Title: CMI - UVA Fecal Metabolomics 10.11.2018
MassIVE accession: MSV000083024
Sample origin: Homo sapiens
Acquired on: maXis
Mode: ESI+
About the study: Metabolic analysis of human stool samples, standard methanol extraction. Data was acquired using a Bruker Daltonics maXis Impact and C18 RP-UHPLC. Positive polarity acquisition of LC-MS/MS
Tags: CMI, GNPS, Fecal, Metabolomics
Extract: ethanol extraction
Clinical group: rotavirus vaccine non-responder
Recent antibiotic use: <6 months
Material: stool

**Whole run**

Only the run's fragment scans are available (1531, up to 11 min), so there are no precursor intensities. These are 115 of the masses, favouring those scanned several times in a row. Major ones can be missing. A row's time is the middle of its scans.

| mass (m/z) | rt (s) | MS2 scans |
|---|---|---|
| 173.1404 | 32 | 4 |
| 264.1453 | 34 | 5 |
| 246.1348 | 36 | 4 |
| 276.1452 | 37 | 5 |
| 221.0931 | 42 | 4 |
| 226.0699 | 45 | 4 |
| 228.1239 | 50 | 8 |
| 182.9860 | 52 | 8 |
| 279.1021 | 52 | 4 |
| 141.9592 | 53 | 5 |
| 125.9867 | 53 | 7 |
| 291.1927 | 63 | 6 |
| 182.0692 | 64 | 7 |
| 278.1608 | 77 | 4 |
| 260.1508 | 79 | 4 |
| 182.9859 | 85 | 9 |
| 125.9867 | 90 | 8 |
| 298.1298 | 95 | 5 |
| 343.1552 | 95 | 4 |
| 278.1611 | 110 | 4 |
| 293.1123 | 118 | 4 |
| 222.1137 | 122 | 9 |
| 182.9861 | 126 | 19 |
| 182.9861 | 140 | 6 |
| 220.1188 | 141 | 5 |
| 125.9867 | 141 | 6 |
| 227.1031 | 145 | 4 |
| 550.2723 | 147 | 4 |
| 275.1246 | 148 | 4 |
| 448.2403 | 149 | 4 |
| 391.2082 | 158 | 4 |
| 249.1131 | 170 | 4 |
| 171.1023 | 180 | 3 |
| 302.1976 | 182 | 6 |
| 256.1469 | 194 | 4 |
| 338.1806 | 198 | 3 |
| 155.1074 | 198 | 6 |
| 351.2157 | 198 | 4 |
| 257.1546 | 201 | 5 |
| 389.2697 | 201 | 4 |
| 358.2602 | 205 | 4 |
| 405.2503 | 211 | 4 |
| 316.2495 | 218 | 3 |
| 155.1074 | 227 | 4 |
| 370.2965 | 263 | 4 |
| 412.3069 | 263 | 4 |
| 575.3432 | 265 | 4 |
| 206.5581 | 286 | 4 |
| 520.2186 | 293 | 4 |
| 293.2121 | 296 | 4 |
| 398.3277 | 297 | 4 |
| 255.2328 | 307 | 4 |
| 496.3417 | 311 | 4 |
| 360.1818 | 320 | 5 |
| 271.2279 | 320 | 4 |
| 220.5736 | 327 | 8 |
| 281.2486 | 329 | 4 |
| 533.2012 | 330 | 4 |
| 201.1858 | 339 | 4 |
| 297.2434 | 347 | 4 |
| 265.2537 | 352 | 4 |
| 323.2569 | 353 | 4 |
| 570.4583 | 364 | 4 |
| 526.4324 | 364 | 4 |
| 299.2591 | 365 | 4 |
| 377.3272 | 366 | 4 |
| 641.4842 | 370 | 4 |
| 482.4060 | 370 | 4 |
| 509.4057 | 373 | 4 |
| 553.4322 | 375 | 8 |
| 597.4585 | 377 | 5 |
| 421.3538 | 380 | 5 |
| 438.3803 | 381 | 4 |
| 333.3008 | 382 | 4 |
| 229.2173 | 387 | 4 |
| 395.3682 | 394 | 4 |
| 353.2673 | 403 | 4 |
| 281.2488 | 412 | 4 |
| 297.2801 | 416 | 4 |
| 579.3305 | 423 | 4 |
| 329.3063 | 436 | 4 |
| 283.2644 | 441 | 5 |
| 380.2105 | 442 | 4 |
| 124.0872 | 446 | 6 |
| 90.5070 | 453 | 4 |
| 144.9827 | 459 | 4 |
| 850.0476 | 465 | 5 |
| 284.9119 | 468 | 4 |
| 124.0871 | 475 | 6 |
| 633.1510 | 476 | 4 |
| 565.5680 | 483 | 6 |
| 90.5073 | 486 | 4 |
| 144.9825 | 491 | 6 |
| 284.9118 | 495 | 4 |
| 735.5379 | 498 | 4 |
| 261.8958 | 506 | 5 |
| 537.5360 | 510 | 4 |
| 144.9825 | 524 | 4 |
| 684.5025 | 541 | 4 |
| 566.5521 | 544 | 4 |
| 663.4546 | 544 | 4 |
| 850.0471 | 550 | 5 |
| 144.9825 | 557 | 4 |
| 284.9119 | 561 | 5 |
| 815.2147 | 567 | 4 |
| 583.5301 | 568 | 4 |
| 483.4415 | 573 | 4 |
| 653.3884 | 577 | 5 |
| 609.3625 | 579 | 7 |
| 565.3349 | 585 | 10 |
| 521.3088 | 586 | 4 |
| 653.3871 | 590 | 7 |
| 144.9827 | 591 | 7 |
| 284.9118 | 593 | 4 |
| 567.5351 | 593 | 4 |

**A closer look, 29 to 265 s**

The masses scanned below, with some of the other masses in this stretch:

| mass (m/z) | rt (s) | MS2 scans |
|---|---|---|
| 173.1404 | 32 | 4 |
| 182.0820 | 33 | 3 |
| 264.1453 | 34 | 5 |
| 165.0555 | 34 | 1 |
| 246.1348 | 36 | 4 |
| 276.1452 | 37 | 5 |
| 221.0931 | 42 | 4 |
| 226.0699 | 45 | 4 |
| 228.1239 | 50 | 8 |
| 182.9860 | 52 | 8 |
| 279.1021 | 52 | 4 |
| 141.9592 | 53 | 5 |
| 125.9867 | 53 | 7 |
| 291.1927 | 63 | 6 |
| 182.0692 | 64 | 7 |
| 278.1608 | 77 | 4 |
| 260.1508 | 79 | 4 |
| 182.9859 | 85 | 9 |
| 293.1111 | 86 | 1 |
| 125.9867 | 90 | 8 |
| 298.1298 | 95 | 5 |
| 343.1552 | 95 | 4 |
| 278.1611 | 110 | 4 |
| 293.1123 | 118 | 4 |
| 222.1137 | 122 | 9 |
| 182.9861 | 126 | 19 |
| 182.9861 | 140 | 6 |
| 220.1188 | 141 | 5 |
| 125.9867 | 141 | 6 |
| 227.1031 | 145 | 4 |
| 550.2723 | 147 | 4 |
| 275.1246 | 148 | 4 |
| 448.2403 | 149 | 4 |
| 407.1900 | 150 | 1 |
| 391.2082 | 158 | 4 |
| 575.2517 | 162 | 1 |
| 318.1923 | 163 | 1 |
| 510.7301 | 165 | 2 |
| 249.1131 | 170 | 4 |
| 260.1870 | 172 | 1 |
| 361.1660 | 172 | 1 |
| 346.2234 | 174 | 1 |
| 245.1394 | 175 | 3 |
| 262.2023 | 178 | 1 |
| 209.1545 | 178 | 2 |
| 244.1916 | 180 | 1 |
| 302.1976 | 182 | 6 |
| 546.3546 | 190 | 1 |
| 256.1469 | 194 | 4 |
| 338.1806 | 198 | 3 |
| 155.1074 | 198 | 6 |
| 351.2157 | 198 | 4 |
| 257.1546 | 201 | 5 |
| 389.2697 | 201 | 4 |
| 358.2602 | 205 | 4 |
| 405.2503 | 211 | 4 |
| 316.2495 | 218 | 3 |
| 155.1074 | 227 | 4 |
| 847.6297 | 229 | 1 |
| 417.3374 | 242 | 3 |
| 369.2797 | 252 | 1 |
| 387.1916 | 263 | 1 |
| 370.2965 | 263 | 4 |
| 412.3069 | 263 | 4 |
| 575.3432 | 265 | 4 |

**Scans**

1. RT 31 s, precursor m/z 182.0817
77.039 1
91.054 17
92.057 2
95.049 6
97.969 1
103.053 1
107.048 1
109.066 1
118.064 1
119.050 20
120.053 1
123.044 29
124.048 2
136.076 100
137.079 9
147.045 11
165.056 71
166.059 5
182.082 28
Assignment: Neutral formula C9H11NO3 ([M+H]+); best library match Tyrosine, SMILES NC(Cc1ccc(O)cc1)C(=O)O.
Peak assignments: 91.054 = C7H7+; 95.049 = C6H7O+; 109.066 = C7H9O+; 119.050 = C8H7O+; 123.044 = C7H7O2+; 136.076 = C8H10NO+; 147.045 = C9H7O2+; 165.056 = C9H9O3+; 182.082 = C9H12NO3+ (precursor)

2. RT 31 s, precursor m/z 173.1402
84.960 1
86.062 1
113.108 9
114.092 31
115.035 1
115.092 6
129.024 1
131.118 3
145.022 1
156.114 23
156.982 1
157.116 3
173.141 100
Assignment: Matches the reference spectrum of Acetylagmatine. Formula C7H16N4O, ion [M+H]+, structure N(CCCCNC(C)=O)=C(N)N.
Peak assignments: 113.108 = C6H13N2+; 114.092 = C6H12NO+ (*CCCCNC(C)=O); 131.118 = C6H15N2O+; 156.114 = C7H14N3O+; 173.141 = C7H17N4O+ (precursor)

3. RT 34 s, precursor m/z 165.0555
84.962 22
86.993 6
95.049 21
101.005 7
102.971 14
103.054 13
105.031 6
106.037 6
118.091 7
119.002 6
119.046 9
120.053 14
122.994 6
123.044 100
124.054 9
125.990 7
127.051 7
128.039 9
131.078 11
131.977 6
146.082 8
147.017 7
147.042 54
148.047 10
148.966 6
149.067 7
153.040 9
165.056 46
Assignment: Appears at about the same time as scan 1, and the two masses fit one molecule, C9H11NO3, as [M+H]+ there and [M+H-NH3]+ here. The ion is then C9H9O3+.
Peak assignments: 95.049 = C6H7O+; 103.054 = C8H7+; 123.044 = C7H7O2+; 165.056 = C9H9O3+ (precursor)

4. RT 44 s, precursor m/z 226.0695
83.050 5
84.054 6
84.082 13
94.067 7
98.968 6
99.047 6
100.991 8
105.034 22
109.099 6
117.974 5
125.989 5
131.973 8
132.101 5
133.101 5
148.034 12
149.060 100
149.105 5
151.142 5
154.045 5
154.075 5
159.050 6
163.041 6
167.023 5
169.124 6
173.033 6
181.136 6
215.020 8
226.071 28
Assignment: Best ion formula, uncertain: C8H13NNaO5+. This ion alone may not settle the call. Much of the strong signal is not assigned to this ion.

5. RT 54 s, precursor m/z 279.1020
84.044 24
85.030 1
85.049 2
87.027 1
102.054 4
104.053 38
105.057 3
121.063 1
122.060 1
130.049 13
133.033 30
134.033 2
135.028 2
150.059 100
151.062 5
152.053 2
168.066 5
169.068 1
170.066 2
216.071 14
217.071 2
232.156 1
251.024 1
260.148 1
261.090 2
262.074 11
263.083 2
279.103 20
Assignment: C10H18N2O5S, seen as [M+H]+. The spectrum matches gamma-Glutamylmethionine, C(CC(O)=NC(CCSC)C(=O)O)C(N)C(=O)O (MSI level 2).
Peak assignments: 84.044 = C4H6NO+; 87.027 = C4H7S+; 102.054 = C4H8NO2+ (*CCC(N)C(=O)O); 104.053 = C4H10NS+; 122.060 = C7H8NO+; 130.049 = C5H8NO3+; 133.033 = C5H9O2S+ (*C(CCSC)C(=O)O); 150.059 = C5H12NO2S+; 168.066 = C8H10NO3+; 261.090 = C10H17N2O4S+; 262.074 = C10H16NO5S+; 279.103 = C10H19N2O5S+ (precursor)

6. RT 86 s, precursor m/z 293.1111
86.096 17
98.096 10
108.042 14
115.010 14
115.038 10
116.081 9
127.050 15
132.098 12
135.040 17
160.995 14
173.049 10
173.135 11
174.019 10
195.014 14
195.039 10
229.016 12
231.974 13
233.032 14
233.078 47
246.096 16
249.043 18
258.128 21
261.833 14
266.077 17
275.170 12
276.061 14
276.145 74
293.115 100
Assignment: By mass alone: 116.081 C4H10N3O+, 98.096 C6H12N+. Formula: undetermined. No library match.

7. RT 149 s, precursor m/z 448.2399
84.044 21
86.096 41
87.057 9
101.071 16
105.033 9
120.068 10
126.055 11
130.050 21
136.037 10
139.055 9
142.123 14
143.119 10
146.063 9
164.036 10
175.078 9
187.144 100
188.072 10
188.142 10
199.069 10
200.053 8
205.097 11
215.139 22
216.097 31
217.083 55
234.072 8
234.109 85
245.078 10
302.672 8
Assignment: Likely formula C18H33N5O8 ([M+H]+, ion C18H34N5O8+). (p = 0.93).
Peak assignments: 84.044 = C4H6NO+; 86.096 = C5H12N+; 101.071 = C4H9N2O+; 105.033 = C7H5O+; 120.068 = C7H8N2+•; 126.055 = C6H8NO2+; 130.050 = C5H8NO3+; 139.055 = C11H7+; 142.123 = C8H16NO+; 143.119 = C7H15N2O+; 187.144 = C9H19N2O2+; 205.097 = C11H13N2O2+; 215.139 = C10H19N2O3+; 217.083 = C8H13N2O5+; 234.072 = C7H12N3O6+; 234.109 = C8H16N3O5+; 245.078 = C9H13N2O6+
Structure candidates for C18H33N5O8 [M+H]+, most likely first: CCC(C)C(NC(=O)C(N)C(C)O)C(=O)NC(CC(N)=O)C(=O)NC(C(=O)O)C(C)O (in silico), p=0.07; CC(C)CC(NC(=O)C(N)C(C)O)C(=O)NC(CC(N)=O)C(=O)NC(C(=O)O)C(C)O (in silico), p=0.04; something else, p=0.89

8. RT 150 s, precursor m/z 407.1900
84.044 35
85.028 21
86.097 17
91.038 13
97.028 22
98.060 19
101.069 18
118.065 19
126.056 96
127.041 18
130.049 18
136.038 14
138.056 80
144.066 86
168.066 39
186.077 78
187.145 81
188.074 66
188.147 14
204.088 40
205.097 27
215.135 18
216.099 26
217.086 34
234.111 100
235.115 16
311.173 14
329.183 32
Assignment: By mass alone: 144.066 C6H10NO3+, 138.056 C7H8NO2+, 126.056 C6H8NO2+, 118.065 C8H8N+, 86.097 C5H12N+, 85.028 C4H5O2+, 84.044 C4H6NO+. Commonly read as 86.097 (leucine or isoleucine immonium), 84.044 (glutamate or glutamine fragment), though other structures fit. Formula: undetermined. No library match.

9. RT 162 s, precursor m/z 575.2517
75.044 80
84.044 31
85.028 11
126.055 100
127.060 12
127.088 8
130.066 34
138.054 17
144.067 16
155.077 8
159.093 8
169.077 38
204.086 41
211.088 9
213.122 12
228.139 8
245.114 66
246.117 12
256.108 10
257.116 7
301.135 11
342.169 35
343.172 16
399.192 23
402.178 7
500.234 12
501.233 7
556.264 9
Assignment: By mass alone: 130.066 C9H8N+, 126.055 C6H8NO2+, 85.028 C4H5O2+, 84.044 C4H6NO+, 75.044 C3H7O2+. Commonly read as 130.066 (indole methylene), 84.044 (glutamate or glutamine fragment), though other structures fit. Formula: undetermined. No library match.

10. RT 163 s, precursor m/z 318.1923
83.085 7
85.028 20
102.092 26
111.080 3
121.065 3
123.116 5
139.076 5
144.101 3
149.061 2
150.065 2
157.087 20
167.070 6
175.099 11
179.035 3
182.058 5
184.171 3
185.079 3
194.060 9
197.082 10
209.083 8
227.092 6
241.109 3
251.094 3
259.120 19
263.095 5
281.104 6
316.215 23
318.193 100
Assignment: Level 3: CAR 8:1;O2 | C15H27NO6 | [M+H]+.
Peak assignments: 83.085 = C6H11+; 85.028 = C4H5O2+; 102.092 = C5H12NO+; 111.080 = C7H11O+; 121.065 = C8H9O+; 139.076 = C8H11O2+; 157.087 = C8H13O3+; 167.070 = C9H11O3+; 318.193 = C15H28NO6+ (precursor)

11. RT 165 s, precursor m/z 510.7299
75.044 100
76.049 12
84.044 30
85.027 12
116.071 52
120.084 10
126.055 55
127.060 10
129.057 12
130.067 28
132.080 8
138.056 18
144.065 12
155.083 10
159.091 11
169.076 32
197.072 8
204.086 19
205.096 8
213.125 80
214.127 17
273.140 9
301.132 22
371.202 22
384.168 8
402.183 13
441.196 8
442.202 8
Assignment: By mass alone: 144.065 C6H10NO3+, 138.056 C7H8NO2+, 116.071 C5H10NO2+, 75.044 C3H7O2+. Formula: undetermined. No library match.

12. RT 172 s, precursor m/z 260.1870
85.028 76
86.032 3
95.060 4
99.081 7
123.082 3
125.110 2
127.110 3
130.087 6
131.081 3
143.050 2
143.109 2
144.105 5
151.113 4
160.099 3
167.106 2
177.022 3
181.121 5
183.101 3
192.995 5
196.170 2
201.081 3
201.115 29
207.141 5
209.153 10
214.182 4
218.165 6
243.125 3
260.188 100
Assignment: Ion formula C13H26NO4+; adduct and structure open. (p = 1.00).
Peak assignments: 85.028 = C4H5O2+; 99.081 = C6H11O+; 130.087 = C6H12NO2+; 151.113 = C10H15O+; 183.101 = C10H15O3+; 260.188 = C13H26NO4+ (precursor)

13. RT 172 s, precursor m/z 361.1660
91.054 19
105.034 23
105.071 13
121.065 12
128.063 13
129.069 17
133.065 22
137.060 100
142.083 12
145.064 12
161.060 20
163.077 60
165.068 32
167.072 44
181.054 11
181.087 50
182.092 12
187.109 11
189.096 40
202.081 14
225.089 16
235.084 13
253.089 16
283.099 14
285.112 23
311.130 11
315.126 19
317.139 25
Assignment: Ion formula C20H25O6+; adduct and structure open. (p = 1.00).
Peak assignments: 91.054 = C7H7+; 105.034 = C7H5O+; 105.071 = C8H9+; 121.065 = C8H9O+; 128.063 = C10H8+•; 133.065 = C9H9O+; 137.060 = C8H9O2+; 145.064 = C10H9O+; 161.060 = C10H9O2+; 167.072 = C9H11O3+; 181.087 = C10H13O3+; 283.099 = C17H15O4+; 285.112 = C17H17O4+; 317.139 = C18H21O5+

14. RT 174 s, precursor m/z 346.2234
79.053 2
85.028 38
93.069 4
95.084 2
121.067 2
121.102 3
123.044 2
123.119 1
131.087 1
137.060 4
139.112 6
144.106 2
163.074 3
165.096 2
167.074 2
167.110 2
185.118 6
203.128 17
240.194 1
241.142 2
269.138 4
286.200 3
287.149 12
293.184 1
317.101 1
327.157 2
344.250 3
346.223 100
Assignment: Ion formula C17H32NO6+; adduct and structure open. (p = 0.99).
Peak assignments: 79.053 = C6H7+; 85.028 = C4H5O2+; 93.069 = C7H9+; 121.102 = C9H13+; 123.044 = C7H7O2+; 137.060 = C8H9O2+; 139.112 = C9H15O+; 185.118 = C10H17O3+; 203.128 = C10H19O4+; 269.138 = C14H21O5+; 287.149 = C14H23O6+; 346.223 = C17H32NO6+ (precursor)

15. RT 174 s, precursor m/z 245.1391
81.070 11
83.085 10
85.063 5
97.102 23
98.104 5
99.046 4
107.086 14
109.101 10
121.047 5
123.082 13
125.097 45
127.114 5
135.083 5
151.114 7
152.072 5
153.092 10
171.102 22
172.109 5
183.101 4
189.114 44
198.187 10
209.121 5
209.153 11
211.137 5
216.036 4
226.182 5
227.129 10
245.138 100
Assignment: Ion formula C12H21O5+; adduct and structure open. (p = 0.96).
Peak assignments: 81.070 = C6H9+; 83.085 = C6H11+; 97.102 = C7H13+; 107.086 = C8H11+; 109.101 = C8H13+; 125.097 = C8H13O+; 153.092 = C9H13O2+; 171.102 = C9H15O3+; 227.129 = C12H19O4+; 245.138 = C12H21O5+ (precursor)

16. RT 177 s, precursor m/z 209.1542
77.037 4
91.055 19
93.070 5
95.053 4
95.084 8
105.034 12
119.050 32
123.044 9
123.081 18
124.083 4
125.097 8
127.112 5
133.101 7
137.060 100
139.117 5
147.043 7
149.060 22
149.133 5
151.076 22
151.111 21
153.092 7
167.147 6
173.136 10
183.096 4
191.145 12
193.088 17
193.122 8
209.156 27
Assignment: Ion formula C13H21O2+; adduct and structure open. (p = 0.99).
Peak assignments: 91.055 = C7H7+; 93.070 = C7H9+; 105.034 = C7H5O+; 123.044 = C7H7O2+; 123.081 = C8H11O+; 125.097 = C8H13O+; 127.112 = C8H15O+; 133.101 = C10H13+; 137.060 = C8H9O2+; 149.133 = C11H17+; 151.076 = C9H11O2+; 151.111 = C10H15O+; 153.092 = C9H13O2+; 193.122 = C12H17O2+; 209.156 = C13H21O2+ (precursor)
Structure candidates for C13H20O2 [M+H]+, most likely first: CC(=O)C=CC12OC1(C)CCCC2(C)C, p=0.10; 4-hexyl-2-methoxyphenol, CCCCCCc1ccc(O)c(OC)c1, p=0.09; something else, p=0.81

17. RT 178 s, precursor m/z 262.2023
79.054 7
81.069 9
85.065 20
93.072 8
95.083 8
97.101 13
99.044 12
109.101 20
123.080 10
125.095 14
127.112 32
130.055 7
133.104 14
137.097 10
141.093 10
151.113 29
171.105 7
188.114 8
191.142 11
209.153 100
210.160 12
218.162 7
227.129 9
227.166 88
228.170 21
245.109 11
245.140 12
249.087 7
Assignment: Likely formula C13H24O4 ([M+NH4]+, ion C13H28NO4+). (p = 0.92).
Peak assignments: 79.054 = C6H7+; 85.065 = C5H9O+; 97.101 = C7H13+; 99.044 = C5H7O2+; 109.101 = C8H13+; 127.112 = C8H15O+; 137.097 = C9H13O+; 151.113 = C10H15O+; 209.153 = C13H21O2+; 227.166 = C13H23O3+

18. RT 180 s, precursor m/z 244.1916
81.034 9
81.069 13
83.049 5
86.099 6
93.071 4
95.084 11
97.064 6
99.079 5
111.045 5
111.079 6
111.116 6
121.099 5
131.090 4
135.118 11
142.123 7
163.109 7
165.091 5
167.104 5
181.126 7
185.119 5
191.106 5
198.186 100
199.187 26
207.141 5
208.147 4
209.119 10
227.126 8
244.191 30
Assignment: Ion formula C13H26NO3+; adduct and structure open. (p = 0.98).
Peak assignments: 81.034 = C5H5O+; 81.069 = C6H9+; 83.049 = C5H7O+; 93.071 = C7H9+; 111.045 = C6H7O2+; 135.118 = C10H15+; 142.123 = C8H16NO+; 198.186 = C12H24NO+; 244.191 = C13H26NO3+ (precursor)

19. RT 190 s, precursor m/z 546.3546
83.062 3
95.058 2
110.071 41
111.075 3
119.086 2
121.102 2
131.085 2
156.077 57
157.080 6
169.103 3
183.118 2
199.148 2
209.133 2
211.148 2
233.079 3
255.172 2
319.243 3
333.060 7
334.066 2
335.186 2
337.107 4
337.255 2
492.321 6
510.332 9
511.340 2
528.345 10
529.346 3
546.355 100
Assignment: Likely formula C30H47N3O6 ([M+H]+, ion C30H48N3O6+). (p = 0.95).
Peak assignments: 83.062 = C4H7N2+; 110.071 = C5H8N3+; 156.077 = C6H10N3O2+; 211.148 = C16H19+; 319.243 = C24H31+; 510.332 = C30H44N3O4+; 528.345 = C30H46N3O5+; 546.355 = C30H48N3O6+ (precursor)
Structure candidates for C30H47N3O6 [M+H]+, most likely first: His-CA, CC(CCC(=O)NC(Cc1cnc[nH]1)C(=O)O)C1CCC2C3C(O)CC4CC(O)CCC4(C)C3CC(O)C12C, p=0.14; His-bMCA, CC(CCC(=O)NC(Cc1cnc[nH]1)C(=O)O)C1CCC2C3C(O)C(O)C4CC(O)CCC4(C)C3CCC12C (in silico), p=0.08; something else, p=0.78

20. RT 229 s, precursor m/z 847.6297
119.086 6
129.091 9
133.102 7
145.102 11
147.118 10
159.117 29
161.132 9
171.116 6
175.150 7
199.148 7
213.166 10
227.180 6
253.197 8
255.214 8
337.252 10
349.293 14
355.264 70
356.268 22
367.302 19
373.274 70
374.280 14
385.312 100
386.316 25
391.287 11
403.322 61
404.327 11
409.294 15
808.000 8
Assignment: By mass alone: 161.132 C12H17+, 159.117 C12H15+, 147.118 C11H15+, 145.102 C11H13+, 133.102 C10H13+, 119.086 C9H11+. Formula: undetermined. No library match.

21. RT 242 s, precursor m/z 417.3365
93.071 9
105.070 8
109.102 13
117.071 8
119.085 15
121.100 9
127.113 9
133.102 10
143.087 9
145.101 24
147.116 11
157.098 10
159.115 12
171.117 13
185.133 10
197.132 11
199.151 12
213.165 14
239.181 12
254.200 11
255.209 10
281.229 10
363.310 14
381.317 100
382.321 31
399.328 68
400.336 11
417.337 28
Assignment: Ion formula C27H45O3+; adduct and structure open. A better scan would help confirm this. (p = 0.98).
Peak assignments: 93.071 = C7H9+; 105.070 = C8H9+; 109.102 = C8H13+; 117.071 = C9H9+; 119.085 = C9H11+; 127.113 = C8H15O+; 133.102 = C10H13+; 143.087 = C11H11+; 145.101 = C11H13+; 147.116 = C11H15+; 171.117 = C13H15+; 185.133 = C14H17+; 213.165 = C16H21+; 381.317 = C27H41O+; 399.328 = C27H43O2+; 400.336 = C27H44O2+•; 417.337 = C27H45O3+ (precursor)
Structure candidates, most likely first: Calcitriol, C=C1C(=CC=C2CCCC3(C)C2CCC3C(C)CCCC(C)(C)O)CC(O)CC1O as [M+H]+, p=0.23; Secalciferol, C=C1CCC(O)CC1=CC=C1CCCC2(C)C1CCC2C(C)CCC(O)C(C)(C)O as [M+H]+, p=0.07; 5beta-Bufol, CC(CCCC(C)(O)CO)C1CCC2C3C(O)CC4CC(O)CCC4(C)C3CC(O)C12C as [M+H-2H2O]+, p=0.03; something else, p=0.67

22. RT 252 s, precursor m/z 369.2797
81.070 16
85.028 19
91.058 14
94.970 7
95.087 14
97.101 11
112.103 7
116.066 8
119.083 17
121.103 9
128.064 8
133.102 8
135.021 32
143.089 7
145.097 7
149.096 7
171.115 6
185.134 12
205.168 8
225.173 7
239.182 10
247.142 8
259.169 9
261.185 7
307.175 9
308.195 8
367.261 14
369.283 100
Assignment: By mass alone: 145.097 C6H13N2O2+, 133.102 C10H13+, 97.101 C7H13+, 85.028 C4H5O2+, 81.070 C6H9+. Formula: undetermined. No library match.

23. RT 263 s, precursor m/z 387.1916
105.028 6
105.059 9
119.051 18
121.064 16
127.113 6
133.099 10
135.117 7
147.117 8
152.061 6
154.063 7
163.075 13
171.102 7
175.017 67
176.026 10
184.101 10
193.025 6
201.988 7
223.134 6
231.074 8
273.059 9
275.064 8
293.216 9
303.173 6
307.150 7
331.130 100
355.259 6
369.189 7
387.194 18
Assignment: By mass alone: 171.102 C9H15O3+, 147.117 C11H15+, 135.117 C10H15+. Formula: undetermined. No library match.

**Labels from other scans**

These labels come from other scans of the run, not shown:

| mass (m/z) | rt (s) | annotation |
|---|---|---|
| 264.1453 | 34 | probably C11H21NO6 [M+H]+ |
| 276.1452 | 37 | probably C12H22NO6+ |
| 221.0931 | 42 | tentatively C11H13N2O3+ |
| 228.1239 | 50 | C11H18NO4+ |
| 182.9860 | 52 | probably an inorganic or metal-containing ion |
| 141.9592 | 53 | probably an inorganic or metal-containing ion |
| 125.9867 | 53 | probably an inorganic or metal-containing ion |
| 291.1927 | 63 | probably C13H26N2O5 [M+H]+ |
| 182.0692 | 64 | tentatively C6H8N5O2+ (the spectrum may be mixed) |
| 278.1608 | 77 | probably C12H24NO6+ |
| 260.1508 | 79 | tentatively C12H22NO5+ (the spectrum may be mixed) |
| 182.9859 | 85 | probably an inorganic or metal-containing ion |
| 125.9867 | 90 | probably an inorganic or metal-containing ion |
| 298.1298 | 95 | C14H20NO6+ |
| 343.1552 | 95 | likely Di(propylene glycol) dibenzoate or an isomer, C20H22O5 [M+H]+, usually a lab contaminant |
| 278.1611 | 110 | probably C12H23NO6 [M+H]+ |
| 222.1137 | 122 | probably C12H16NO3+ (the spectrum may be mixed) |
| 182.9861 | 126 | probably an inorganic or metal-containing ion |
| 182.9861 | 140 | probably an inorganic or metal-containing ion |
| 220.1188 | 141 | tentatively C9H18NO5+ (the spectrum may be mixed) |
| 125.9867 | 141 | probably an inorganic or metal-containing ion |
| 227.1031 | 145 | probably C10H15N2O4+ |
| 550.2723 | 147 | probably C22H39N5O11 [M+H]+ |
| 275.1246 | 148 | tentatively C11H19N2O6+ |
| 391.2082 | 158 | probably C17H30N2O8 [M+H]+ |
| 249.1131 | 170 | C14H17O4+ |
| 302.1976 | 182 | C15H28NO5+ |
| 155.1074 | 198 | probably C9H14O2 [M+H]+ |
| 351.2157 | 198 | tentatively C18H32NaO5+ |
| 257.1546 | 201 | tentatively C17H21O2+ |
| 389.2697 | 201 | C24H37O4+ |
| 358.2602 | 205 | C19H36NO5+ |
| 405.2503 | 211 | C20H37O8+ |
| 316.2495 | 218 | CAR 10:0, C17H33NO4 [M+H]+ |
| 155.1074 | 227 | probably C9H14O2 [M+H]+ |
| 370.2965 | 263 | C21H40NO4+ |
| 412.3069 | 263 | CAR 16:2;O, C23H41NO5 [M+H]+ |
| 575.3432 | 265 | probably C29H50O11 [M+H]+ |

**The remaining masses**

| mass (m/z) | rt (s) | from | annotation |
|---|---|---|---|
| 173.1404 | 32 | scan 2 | putatively Acetylagmatine, C7H16N4O [M+H]+ |
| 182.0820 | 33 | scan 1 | putatively Tyrosine, C9H11NO3 [M+H]+ |
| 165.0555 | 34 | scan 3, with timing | probably [M+H-NH3]+ of the molecule that gives 182.0820 (putatively Tyrosine) |
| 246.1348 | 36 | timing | probably [M+H-H2O]+ of the molecule that gives 264.1453 (C11H21NO6) |
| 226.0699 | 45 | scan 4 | tentatively C8H13NNaO5+ (the spectrum may be mixed) |
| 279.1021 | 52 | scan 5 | putatively gamma-Glutamylmethionine, C10H18N2O5S [M+H]+ |
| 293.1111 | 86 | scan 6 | unknown |
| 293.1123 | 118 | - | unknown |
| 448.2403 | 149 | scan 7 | probably C18H33N5O8 [M+H]+ |
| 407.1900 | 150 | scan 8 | unknown |
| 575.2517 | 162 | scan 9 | unknown |
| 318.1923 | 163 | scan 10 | CAR 8:1;O2, C15H27NO6 [M+H]+ |
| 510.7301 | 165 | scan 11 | unknown |
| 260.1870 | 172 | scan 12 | C13H26NO4+ |
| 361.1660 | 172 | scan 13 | C20H25O6+ |
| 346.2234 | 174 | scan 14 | C17H32NO6+ |
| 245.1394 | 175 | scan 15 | C12H21O5+ |
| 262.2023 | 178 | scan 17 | probably C13H24O4 [M+NH4]+ |
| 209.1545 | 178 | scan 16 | C13H21O2+ |
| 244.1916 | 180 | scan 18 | C13H26NO3+ |
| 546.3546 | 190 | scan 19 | probably C30H47N3O6 [M+H]+ |
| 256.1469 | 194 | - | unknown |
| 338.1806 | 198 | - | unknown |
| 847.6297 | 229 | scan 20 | unknown |
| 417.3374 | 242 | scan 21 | probably C27H45O3+ |
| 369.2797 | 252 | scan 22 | unknown |
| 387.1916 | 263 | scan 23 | unknown |

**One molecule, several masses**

- At 33 s, 2 masses probably come from one molecule, putatively Tyrosine (C9H11NO3): 182.0820 [M+H]+ and 165.0555 [M+H-NH3]+.
- At 34 s, 2 masses probably come from one molecule, C11H21NO6: 264.1453 [M+H]+ and 246.1348 [M+H-H2O]+.